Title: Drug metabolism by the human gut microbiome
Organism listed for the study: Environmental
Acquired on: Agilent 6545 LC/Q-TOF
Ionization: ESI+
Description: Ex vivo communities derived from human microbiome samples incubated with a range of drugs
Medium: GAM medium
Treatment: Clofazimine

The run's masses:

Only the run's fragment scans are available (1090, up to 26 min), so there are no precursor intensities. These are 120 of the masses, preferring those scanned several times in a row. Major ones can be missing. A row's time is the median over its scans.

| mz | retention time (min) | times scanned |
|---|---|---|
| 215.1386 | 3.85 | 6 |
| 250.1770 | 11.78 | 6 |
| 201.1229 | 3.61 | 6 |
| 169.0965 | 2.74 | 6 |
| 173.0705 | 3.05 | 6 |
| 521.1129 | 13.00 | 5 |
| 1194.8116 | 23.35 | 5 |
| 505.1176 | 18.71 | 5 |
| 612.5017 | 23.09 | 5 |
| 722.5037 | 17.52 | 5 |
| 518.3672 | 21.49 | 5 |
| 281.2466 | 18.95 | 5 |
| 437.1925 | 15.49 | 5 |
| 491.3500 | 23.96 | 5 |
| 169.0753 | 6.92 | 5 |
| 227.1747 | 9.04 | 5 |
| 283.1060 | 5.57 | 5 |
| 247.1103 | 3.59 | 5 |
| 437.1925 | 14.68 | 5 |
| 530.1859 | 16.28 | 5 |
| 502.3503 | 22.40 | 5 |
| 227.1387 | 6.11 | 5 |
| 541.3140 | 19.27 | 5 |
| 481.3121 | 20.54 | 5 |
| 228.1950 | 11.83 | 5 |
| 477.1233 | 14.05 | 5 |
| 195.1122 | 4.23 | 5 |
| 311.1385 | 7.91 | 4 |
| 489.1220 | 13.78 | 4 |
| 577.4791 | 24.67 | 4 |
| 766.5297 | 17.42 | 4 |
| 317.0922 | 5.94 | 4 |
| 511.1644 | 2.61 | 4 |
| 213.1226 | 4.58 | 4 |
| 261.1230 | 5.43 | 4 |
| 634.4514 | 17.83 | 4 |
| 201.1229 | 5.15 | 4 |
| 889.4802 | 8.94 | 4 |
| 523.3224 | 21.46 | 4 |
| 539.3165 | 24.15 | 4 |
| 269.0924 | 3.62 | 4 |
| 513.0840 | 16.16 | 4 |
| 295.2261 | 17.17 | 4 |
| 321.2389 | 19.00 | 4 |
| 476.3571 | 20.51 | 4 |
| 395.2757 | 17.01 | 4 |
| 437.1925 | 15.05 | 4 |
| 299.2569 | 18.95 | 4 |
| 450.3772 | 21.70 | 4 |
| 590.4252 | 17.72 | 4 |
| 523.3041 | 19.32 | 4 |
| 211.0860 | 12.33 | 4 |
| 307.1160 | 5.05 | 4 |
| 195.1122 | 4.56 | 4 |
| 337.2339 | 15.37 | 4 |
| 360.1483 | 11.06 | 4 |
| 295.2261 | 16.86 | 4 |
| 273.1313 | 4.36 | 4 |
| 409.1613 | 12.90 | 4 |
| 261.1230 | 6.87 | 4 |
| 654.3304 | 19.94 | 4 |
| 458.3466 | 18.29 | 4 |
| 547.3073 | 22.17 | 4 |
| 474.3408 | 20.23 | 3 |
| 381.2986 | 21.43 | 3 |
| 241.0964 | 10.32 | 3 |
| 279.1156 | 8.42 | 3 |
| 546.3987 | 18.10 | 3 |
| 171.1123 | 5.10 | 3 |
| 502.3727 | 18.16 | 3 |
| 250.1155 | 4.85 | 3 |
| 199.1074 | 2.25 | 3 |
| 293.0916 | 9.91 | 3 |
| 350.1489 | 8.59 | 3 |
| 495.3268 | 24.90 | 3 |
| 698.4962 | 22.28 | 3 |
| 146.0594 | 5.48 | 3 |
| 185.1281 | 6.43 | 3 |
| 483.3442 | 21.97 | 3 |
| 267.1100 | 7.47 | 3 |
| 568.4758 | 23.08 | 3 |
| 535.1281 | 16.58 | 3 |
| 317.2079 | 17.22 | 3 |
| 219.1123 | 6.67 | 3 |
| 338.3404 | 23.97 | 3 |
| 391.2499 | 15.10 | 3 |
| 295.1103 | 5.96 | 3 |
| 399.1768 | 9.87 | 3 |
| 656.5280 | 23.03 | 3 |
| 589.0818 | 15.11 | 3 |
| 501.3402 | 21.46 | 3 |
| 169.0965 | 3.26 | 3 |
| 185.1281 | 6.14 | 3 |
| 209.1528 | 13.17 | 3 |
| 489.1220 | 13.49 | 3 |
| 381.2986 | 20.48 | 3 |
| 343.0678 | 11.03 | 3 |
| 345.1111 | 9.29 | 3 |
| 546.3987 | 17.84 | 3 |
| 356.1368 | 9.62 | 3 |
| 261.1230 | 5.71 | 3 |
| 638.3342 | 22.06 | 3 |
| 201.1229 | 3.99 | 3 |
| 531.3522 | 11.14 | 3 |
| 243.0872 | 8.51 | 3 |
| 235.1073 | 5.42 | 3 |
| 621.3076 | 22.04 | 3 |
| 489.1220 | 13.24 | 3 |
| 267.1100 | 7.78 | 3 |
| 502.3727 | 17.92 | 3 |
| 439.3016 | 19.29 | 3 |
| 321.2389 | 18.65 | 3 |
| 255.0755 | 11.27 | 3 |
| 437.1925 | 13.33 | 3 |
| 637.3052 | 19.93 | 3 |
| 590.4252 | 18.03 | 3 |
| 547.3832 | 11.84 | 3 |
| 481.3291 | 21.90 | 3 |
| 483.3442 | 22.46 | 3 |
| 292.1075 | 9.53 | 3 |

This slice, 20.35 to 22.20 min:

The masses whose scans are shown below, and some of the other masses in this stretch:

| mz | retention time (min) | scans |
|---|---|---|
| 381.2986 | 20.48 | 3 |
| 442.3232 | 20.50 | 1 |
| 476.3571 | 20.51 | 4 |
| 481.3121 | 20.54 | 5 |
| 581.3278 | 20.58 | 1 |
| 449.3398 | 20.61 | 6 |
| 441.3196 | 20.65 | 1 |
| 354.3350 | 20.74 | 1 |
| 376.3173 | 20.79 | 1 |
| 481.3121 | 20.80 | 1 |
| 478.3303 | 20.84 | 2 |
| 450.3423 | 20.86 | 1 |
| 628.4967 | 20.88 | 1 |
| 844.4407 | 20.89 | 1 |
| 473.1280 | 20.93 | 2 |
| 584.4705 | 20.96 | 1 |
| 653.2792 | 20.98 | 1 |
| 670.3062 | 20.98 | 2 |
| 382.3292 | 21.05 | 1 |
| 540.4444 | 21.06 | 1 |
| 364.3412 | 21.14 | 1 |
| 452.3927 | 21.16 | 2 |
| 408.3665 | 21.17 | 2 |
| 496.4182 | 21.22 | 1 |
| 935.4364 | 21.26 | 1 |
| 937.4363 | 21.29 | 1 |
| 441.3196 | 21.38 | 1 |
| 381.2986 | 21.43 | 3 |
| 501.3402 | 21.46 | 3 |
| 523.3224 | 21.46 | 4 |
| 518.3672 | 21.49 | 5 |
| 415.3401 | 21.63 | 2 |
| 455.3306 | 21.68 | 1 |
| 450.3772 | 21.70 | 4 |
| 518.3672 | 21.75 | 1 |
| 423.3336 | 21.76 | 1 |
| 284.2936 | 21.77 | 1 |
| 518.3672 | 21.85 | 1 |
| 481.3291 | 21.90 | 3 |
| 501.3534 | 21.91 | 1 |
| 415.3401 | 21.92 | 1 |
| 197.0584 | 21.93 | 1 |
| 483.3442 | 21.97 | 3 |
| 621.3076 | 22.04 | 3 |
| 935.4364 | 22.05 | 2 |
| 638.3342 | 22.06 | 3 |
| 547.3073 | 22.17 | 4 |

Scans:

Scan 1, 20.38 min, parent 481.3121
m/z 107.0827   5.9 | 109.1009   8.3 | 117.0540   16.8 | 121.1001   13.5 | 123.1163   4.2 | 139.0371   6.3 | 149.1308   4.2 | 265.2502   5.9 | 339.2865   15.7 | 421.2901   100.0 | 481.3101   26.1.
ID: C25H46NaO7+; most likely C25H46O7 as [M+Na]+. No structure assigned.
Chance of each structure for C25H46O7 [M+Na]+: CCCCCCCCCCCCCCCC(CC(=O)OC(CO)COC(C)=O)OC(C)=O (0.14) | something else (0.86)
Fragment ions: 481.3101 = C25H46NaO7+ precursor | 421.2901 = C23H42NaO5+ (C2H4O2 lost) | 339.2865 = C19H40NaO3+ (C6H6O4 lost) | 123.1163 = C9H15+ | 121.1001 = C9H13+ | 117.0540 = C5H9O3+ | 109.1009 = C8H13+

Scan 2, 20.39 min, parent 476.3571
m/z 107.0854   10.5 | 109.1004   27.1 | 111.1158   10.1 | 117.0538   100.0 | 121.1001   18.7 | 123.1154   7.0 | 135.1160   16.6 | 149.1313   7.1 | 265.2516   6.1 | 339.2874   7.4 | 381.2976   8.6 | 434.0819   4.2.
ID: Appears at about the same time as scan 1, and the two masses fit one molecule, C25H46O7, as [M+Na]+ there and [M+NH4]+ here. That would make the ion C25H50NO7+.
Fragment ions: 381.2976 = C23H41O4+ | 339.2874 = C21H39O3+ (C4H11NO4 lost) | 265.2516 = C18H33O+ | 149.1313 = C11H17+ | 135.1160 = C10H15+ | 123.1154 = C9H15+ | 121.1001 = C9H13+ | 117.0538 = C5H9O3+ | 111.1158 = C8H15+ | 109.1004 = C8H13+ | 107.0854 = C8H11+

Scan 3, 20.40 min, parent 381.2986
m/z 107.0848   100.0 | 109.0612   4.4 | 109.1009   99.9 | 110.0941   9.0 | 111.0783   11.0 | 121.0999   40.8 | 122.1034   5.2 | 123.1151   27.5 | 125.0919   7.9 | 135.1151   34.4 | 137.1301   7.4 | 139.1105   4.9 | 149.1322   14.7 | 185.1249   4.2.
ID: Small ions: 149.1322 C11H17+, 109.1009 C8H13+, 107.0848 C8H11+. No confident formula. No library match.

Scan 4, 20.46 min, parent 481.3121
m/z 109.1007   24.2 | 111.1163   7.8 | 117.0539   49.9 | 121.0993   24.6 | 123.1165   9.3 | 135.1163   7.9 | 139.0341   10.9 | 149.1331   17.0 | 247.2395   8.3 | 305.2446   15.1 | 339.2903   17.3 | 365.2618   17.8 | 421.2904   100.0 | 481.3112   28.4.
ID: C25H46NaO7+; most likely C25H46O7 as [M+Na]+. No structure assigned.
Chance of each structure for C25H46O7 [M+Na]+: CCCCCCCCCCCCCCCC(CC(=O)OC(CO)COC(C)=O)OC(C)=O (0.14) | something else (0.86)
Fragment ions: 481.3112 = C25H46NaO7+ precursor | 421.2904 = C23H42NaO5+ (C2H4O2 lost) | 305.2446 = C18H34NaO2+ (C7H12O5 lost) | 135.1163 = C10H15+ | 123.1165 = C9H15+ | 117.0539 = C5H9O3+ | 111.1163 = C8H15+ | 109.1007 = C8H13+

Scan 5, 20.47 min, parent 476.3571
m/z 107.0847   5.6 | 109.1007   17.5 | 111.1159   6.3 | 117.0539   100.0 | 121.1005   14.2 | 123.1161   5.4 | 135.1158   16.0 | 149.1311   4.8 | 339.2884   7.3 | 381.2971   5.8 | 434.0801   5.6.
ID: Elutes with scan 1, and together they fit one molecule, C25H46O7, as [M+Na]+ there and [M+NH4]+ here. The ion is then C25H50NO7+.
Fragment ions: 339.2884 = C21H39O3+ (C4H11NO4 lost) | 149.1311 = C11H17+ | 135.1158 = C10H15+ | 123.1161 = C9H15+ | 121.1005 = C9H13+ | 117.0539 = C5H9O3+ | 111.1159 = C8H15+ | 109.1007 = C8H13+ | 107.0847 = C8H11+

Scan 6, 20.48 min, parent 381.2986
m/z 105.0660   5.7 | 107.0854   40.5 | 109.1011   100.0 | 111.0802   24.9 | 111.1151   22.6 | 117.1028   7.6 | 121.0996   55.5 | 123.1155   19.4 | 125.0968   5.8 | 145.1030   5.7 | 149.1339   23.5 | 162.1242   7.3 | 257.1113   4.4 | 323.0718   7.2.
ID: Small ions: 111.0802 C7H11O+, 109.1011 C8H13+, 107.0854 C8H11+, 105.0660 C3H9N2O2+. No confident formula. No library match.

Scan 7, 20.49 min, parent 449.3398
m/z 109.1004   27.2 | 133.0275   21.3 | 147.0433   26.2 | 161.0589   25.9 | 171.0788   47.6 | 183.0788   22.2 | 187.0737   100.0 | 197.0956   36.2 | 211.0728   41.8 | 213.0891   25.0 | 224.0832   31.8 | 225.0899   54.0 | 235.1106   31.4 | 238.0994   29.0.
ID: C31H45O2+; most likely C31H44O2 as [M+H]+. No structure assigned. Likely class: Prenol lipids. This scan alone may not settle the call.
Chance of each structure: Phytonadione epoxide, (E,2S,3R)-, CC(=CCC12OC1(C)C(=O)c1ccccc1C2=O)CCCC(C)CCCC(C)CCCC(C)C as [M+H-H2O]+ (0.07) | CC(C=CCC(C)CCCC(C)CCCC(C)C)=CC=C1C(=O)c2ccccc2C(=O)C1C as [M+H]+ (in silico) (0.05) | C#CC(C)(CCCC(C)CCCC(C)CCCC(C)C)C1=C(C)C(=O)c2ccccc2C1=O as [M+H]+ (0.03) | something else (0.85)
Fragment ions: 235.1106 = C17H15O+ | 225.0899 = C15H13O2+ | 224.0832 = C15H12O2+• | 197.0956 = C14H13O+ | 187.0737 = C12H11O2+ | 183.0788 = C13H11O+ | 171.0788 = C12H11O+ | 161.0589 = C10H9O2+ | 147.0433 = C9H7O2+ | 133.0275 = C8H5O2+ | 109.1004 = C8H13+

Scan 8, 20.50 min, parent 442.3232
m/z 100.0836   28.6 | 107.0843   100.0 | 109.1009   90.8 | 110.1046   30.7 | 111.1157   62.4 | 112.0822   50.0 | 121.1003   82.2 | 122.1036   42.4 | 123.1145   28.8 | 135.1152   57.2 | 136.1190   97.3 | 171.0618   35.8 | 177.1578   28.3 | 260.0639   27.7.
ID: Small ions: 121.1003 C9H13+, 109.1009 C8H13+. No confident formula. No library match.

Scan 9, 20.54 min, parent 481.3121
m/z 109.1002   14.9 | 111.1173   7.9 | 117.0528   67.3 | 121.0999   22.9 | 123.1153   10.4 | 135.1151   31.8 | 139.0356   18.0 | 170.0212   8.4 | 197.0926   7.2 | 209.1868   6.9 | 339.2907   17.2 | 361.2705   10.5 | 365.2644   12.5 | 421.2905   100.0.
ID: C25H46NaO7+; most likely C25H46O7 as [M+Na]+. No structure assigned. This scan alone may not settle the call.
Chance of each structure for C25H46O7 [M+Na]+: CCCCCCCCCCCCCCCC(CC(=O)OC(CO)COC(C)=O)OC(C)=O (0.14) | something else (0.86)
Fragment ions: 421.2905 = C23H42NaO5+ (C2H4O2 lost) | 365.2644 = C20H38NaO4+ (C5H8O3 lost) | 361.2705 = C21H38NaO3+ (C4H8O4 lost) | 209.1868 = C12H26NaO+ | 139.0356 = C5H8NaO3+ | 121.0999 = C9H13+ | 111.1173 = C8H15+ | 109.1002 = C8H13+

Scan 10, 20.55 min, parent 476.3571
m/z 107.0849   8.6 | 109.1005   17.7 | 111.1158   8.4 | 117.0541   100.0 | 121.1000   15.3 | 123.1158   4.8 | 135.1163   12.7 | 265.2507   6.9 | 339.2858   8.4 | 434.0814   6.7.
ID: Comes out with scan 1, and together they fit one molecule, C25H46O7, as [M+Na]+ there and [M+NH4]+ here. The ion is then C25H50NO7+.
Fragment ions: 265.2507 = C18H33O+ | 135.1163 = C10H15+ | 123.1158 = C9H15+ | 121.1000 = C9H13+ | 117.0541 = C5H9O3+ | 111.1158 = C8H15+ | 109.1005 = C8H13+ | 107.0849 = C8H11+

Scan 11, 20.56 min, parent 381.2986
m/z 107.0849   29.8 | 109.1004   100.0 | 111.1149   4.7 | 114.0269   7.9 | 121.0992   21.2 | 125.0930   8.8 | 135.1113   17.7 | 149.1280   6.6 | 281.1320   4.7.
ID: Small ions: 149.1280 C6H17N2O2+, 109.1004 C8H13+, 107.0849 C8H11+. Tentative formulas, best first: C23H41O4+, score 0.48. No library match.

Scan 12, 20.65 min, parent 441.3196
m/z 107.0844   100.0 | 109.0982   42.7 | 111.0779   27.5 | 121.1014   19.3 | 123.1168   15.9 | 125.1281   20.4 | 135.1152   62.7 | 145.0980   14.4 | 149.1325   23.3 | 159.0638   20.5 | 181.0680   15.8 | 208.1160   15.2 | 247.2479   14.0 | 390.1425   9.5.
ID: Tentative composition C25H45O6+.

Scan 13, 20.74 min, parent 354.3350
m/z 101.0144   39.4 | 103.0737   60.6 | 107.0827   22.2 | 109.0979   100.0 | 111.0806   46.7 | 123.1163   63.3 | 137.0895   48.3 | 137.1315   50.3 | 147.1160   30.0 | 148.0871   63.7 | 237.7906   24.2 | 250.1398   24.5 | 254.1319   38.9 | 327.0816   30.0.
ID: Tentative composition C22H44NO2+. This scan alone may not settle the call. Much of the strong signal is not assigned to this ion.

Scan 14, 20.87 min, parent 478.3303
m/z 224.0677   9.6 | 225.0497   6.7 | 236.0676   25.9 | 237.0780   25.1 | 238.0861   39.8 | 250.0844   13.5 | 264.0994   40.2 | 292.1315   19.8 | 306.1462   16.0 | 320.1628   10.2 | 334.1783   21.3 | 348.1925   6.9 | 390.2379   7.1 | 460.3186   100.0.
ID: C31H44NO3+; most likely C31H43NO3 as [M+H]+. No structure assigned.
Fragment ions: 460.3186 = C31H42NO2+ (H2O lost) | 334.1783 = C22H24NO2+ (C9H20O lost) | 320.1628 = C21H22NO2+ (C10H22O lost) | 292.1315 = C19H18NO2+ (C12H26O lost) | 250.0844 = C16H12NO2+ | 238.0861 = C15H12NO2+ | 237.0780 = C15H11NO2+•

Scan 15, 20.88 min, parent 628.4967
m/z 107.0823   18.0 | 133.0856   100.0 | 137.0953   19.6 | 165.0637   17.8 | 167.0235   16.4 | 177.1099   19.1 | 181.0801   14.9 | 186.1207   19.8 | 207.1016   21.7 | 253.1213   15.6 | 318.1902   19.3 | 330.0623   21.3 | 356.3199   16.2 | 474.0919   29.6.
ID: Small ions: 137.0953 C9H13O+, 133.0856 C6H13O3+. No confident formula. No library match.

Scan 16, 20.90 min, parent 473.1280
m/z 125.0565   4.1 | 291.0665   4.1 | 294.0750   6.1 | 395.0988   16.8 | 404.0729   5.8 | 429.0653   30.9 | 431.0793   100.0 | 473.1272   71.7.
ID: C27H23Cl2N4+; most likely C27H22Cl2N4 as [M+H]+. No structure assigned.

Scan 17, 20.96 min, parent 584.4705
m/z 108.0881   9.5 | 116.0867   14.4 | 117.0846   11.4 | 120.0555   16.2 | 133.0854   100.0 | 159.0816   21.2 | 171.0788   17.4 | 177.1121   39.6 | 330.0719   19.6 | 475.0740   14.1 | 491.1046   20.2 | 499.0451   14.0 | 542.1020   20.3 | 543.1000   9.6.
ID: Tentative composition C30H66NO9+.
Chance of each structure for C30H62O9 [M+NH4]+: CCCCCCCCCCCCCCOCCOCCOCCOCCOCCOCCOCCOCCO (0.38) | something else (0.62)
Fragment ions: 177.1121 = C8H17O4+ | 171.0788 = C12H11O+ | 133.0854 = C6H13O3+

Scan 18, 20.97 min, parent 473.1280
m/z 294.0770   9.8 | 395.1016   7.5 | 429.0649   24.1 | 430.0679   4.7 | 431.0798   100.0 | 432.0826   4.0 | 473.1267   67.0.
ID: C27H23Cl2N4+; most likely C27H22Cl2N4 as [M+H]+. No structure assigned. Likely class: Diazanaphthalenes.
Fragment ions: 473.1267 = C27H23Cl2N4+ precursor | 431.0798 = C24H17Cl2N4+ (C3H6 lost) | 429.0649 = C24H15Cl2N4+ (C3H8 lost)

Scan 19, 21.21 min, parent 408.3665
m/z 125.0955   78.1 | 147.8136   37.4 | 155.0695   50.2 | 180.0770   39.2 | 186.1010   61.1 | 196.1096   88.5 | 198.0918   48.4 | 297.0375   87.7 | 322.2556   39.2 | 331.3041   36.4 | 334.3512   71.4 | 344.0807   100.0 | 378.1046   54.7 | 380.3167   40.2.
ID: Small ions: 155.0695 C8H11O3+, 125.0955 C8H13O+. No confident formula. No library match.

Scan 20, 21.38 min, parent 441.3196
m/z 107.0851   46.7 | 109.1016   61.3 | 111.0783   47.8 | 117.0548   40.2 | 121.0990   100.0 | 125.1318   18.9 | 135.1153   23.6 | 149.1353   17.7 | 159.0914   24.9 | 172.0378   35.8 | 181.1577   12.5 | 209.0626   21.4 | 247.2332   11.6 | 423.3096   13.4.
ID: Tentative composition C25H45O6+. Much of the strong signal is not assigned to this ion.

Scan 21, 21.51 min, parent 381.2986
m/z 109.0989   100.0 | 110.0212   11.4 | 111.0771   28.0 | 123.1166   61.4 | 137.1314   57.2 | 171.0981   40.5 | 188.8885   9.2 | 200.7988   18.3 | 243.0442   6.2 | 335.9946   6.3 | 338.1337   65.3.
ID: Tentative composition C23H41O4+. Much of the strong signal is not assigned to this ion.

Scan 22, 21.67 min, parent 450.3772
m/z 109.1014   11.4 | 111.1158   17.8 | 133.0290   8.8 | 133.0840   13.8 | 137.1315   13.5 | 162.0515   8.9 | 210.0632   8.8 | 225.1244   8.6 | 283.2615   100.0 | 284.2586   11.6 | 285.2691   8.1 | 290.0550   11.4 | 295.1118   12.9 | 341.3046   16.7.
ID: Tentative composition C24H52NO6+. Much of the strong signal is not assigned to this ion.

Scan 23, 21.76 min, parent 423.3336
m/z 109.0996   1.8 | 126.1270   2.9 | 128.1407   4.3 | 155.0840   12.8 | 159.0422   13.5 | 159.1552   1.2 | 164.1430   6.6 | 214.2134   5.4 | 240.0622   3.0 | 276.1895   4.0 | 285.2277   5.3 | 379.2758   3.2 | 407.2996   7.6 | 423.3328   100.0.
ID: Small ions: 164.1430 C11H18N+, 126.1270 C8H16N+. No confident formula. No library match.

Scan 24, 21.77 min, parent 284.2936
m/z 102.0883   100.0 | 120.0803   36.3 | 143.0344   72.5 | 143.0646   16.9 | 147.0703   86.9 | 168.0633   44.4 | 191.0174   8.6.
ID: Tentative composition C18H38NO+. Much of the strong signal is not assigned to this ion.

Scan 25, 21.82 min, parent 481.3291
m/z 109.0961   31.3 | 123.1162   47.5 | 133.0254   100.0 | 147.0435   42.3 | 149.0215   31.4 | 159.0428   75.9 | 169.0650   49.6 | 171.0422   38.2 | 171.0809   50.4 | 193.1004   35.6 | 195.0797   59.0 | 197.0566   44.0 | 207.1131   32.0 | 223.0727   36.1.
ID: Small ions: 123.1162 C9H15+. No confident formula. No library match.

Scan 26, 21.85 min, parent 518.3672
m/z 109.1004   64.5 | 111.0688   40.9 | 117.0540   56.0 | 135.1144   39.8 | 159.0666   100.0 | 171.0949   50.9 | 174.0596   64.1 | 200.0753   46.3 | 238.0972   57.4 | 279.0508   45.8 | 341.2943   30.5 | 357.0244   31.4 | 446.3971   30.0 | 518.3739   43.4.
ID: Tentative composition C27H52NO8+.

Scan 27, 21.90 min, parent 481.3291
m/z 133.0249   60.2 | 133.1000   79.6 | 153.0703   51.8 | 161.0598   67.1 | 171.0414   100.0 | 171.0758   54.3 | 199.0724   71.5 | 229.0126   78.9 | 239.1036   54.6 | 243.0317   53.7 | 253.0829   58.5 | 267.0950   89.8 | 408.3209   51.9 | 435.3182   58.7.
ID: Small ions: 171.0758 C7H11N2O3+. No confident formula. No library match.

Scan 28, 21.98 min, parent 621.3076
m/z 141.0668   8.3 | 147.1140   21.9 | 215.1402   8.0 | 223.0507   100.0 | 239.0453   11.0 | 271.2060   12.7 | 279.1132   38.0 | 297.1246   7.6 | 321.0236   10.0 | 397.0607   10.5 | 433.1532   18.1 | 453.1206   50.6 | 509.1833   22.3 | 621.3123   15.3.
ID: C33H51O7P2+; most likely C33H50O7P2 as [M+H]+. No structure assigned.
Fragment ions: 621.3123 = C33H51O7P2+ precursor | 509.1833 = C25H35O7P2+ (C8H16 lost) | 453.1206 = C21H27O7P2+ (C12H24 lost) | 433.1532 = C19H31O7P2+ (C14H20 lost) | 297.1246 = C15H22O4P+ | 279.1132 = C15H20O3P+ | 239.0453 = C11H12O4P+ | 223.0507 = C11H12O3P+ | 141.0668 = C4H14O3P+

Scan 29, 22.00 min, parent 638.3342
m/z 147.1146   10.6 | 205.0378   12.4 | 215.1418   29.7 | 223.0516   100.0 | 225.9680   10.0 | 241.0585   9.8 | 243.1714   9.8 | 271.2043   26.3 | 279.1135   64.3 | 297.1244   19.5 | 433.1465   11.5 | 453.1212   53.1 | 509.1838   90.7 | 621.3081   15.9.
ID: Comes out with scan 28, and the two masses fit one molecule, C33H50O7P2, as [M+H]+ there and [M+NH4]+ here. So this ion is probably C33H54NO7P2+.
Fragment ions: 621.3081 = C33H51O7P2+ (NH3 lost) | 509.1838 = C25H35O7P2+ (C8H19N lost) | 453.1212 = C21H27O7P2+ (C12H27N lost) | 297.1244 = C15H22O4P+ | 279.1135 = C15H20O3P+ | 271.2043 = C19H27O+ | 223.0516 = C11H12O3P+ | 215.1418 = C15H19O+ | 205.0378 = C4H15O5P2+

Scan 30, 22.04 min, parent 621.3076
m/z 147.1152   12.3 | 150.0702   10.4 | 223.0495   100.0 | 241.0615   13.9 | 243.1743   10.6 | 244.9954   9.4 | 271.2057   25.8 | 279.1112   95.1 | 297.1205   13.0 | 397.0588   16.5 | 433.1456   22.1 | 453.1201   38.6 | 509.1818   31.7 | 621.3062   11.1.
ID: C33H51O7P2+; most likely C33H50O7P2 as [M+H]+. No structure assigned. Likely class: Benzene and substituted derivatives.
Fragment ions: 621.3062 = C33H51O7P2+ precursor | 509.1818 = C25H35O7P2+ (C8H16 lost) | 453.1201 = C21H27O7P2+ (C12H24 lost) | 397.0588 = C17H19O7P2+ | 279.1112 = C8H25O6P2+ | 243.1743 = C17H23O+ | 241.0615 = C11H14O4P+ | 223.0495 = C4H17O6P2+

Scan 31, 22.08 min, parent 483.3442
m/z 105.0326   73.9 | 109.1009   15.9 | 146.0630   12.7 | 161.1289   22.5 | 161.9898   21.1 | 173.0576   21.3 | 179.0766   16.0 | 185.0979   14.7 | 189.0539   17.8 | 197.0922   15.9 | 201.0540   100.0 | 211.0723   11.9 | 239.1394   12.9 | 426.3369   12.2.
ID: Small ions: 109.1009 C8H13+, 105.0326 C7H5O+. No confident formula. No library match.

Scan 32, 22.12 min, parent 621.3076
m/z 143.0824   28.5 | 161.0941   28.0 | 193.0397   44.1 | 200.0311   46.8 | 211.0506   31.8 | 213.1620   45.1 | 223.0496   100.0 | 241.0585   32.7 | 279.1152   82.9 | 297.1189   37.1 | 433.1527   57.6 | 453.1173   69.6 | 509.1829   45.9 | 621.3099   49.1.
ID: C33H51O7P2+; most likely C33H50O7P2 as [M+H]+. No structure assigned. Likely class: Benzene and substituted derivatives. This scan alone may not settle the call.
Chance of each structure for C33H50O7P2 [M+H]+: CC(C)(C)c1ccc(OP2OCC3(CO2)COP(=O)(Oc2ccc(C(C)(C)C)cc2C(C)(C)C)OC3)c(C(C)(C)C)c1 (0.29) | CC(C)(C)c1ccc(OP2(=O)OCC3(CO2)COP(=O)(c2ccc(C(C)(C)C)cc2C(C)(C)C)OC3)c(C(C)(C)C)c1 (in silico) (0.03) | something else (0.68)
Fragment ions: 621.3099 = C33H51O7P2+ precursor | 509.1829 = C25H35O7P2+ (C8H16 lost) | 433.1527 = C19H31O7P2+ (C14H20 lost) | 279.1152 = C22H15+ | 223.0496 = C4H17O6P2+ | 213.1620 = C16H21+ | 211.0506 = C10H12O3P+

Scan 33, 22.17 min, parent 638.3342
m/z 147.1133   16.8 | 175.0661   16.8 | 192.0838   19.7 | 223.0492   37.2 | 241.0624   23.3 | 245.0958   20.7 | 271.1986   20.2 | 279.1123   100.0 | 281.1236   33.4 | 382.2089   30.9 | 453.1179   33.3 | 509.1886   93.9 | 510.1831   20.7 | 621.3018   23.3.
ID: Appears at about the same time as scan 28, and the two masses fit one molecule, C33H50O7P2, as [M+H]+ there and [M+NH4]+ here. The ion is then C33H54NO7P2+.

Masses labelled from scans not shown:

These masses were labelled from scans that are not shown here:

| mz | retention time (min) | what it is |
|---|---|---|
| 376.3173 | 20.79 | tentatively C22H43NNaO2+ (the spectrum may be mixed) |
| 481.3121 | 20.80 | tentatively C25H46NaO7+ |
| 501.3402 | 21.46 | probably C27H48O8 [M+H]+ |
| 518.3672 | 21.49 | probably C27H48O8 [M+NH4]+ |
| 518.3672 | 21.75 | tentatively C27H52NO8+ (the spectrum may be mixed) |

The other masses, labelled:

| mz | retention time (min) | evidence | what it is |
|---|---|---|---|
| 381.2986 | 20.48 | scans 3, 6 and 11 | no label |
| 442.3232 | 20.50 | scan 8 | no label |
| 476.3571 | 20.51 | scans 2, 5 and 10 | probably C25H46O7 [M+NH4]+ |
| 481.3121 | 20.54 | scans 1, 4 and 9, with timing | probably [M+Na]+ of the molecule that gives 476.3571 (C25H46O7) |
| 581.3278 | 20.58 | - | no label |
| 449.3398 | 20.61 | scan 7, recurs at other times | probably C31H44O2 [M+H]+ (perhaps background, or a peak's tail) |
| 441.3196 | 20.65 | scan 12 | tentatively C25H45O6+ |
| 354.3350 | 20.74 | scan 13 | tentatively C22H44NO2+ (the spectrum may be mixed) |
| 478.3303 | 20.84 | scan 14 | probably C31H43NO3 [M+H]+ |
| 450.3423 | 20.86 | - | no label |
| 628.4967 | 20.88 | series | probably an ethoxylated polymer, one of a series with steps of C2H4O |
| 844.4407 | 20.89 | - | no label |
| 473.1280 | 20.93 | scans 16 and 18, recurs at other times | probably C27H22Cl2N4 [M+H]+ (perhaps background, or a peak's tail) |
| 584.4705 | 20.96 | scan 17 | tentatively C30H66NO9+, in a PEG-type series, so probably a contaminant |
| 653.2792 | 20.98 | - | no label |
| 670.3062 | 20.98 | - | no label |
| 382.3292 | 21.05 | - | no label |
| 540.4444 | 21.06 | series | probably an ethoxylated polymer, one of a series with steps of C2H4O |
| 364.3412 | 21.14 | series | probably an ethoxylated polymer, one of a series with steps of C2H4O |
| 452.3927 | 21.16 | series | probably an ethoxylated polymer, one of a series with steps of C2H4O |
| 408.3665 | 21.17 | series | probably an ethoxylated polymer, one of a series with steps of C2H4O |
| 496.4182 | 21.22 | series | probably an ethoxylated polymer, one of a series with steps of C2H4O |
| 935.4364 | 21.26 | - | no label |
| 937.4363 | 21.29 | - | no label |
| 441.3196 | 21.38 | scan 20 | tentatively C25H45O6+ (the spectrum may be mixed) |
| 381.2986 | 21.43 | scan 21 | tentatively C23H41O4+ (the spectrum may be mixed) |
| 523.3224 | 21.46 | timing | probably [M+Na]+ of the molecule that gives 501.3402 (C27H48O8) |
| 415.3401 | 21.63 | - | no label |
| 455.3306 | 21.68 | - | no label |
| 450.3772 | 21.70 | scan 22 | tentatively C24H52NO6+ (the spectrum may be mixed) |
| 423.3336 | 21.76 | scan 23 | no label |
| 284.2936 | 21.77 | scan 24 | tentatively C18H38NO+ (the spectrum may be mixed) |
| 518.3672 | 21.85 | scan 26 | tentatively C27H52NO8+ |
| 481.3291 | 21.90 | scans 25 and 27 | no label |
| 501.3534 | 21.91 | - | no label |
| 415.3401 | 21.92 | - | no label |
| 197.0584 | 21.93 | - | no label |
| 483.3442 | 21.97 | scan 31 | no label |
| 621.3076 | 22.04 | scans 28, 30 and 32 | probably C33H50O7P2 [M+H]+ |
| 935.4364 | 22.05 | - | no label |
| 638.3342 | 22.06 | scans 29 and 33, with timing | probably [M+NH4]+ of the molecule that gives 621.3076 (C33H50O7P2) |
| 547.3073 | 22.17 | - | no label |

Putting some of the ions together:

- At 20.51 min, 2 masses probably come from one molecule, C25H46O7: 476.3571 [M+NH4]+ and 481.3121 [M+Na]+.
- At 21.46 min, 2 masses probably come from one molecule, C27H48O8: 501.3402 [M+H]+ and 523.3224 [M+Na]+.
- At 22.04 min, 2 masses probably come from one molecule, C33H50O7P2: 621.3076 [M+H]+ and 638.3342 [M+NH4]+.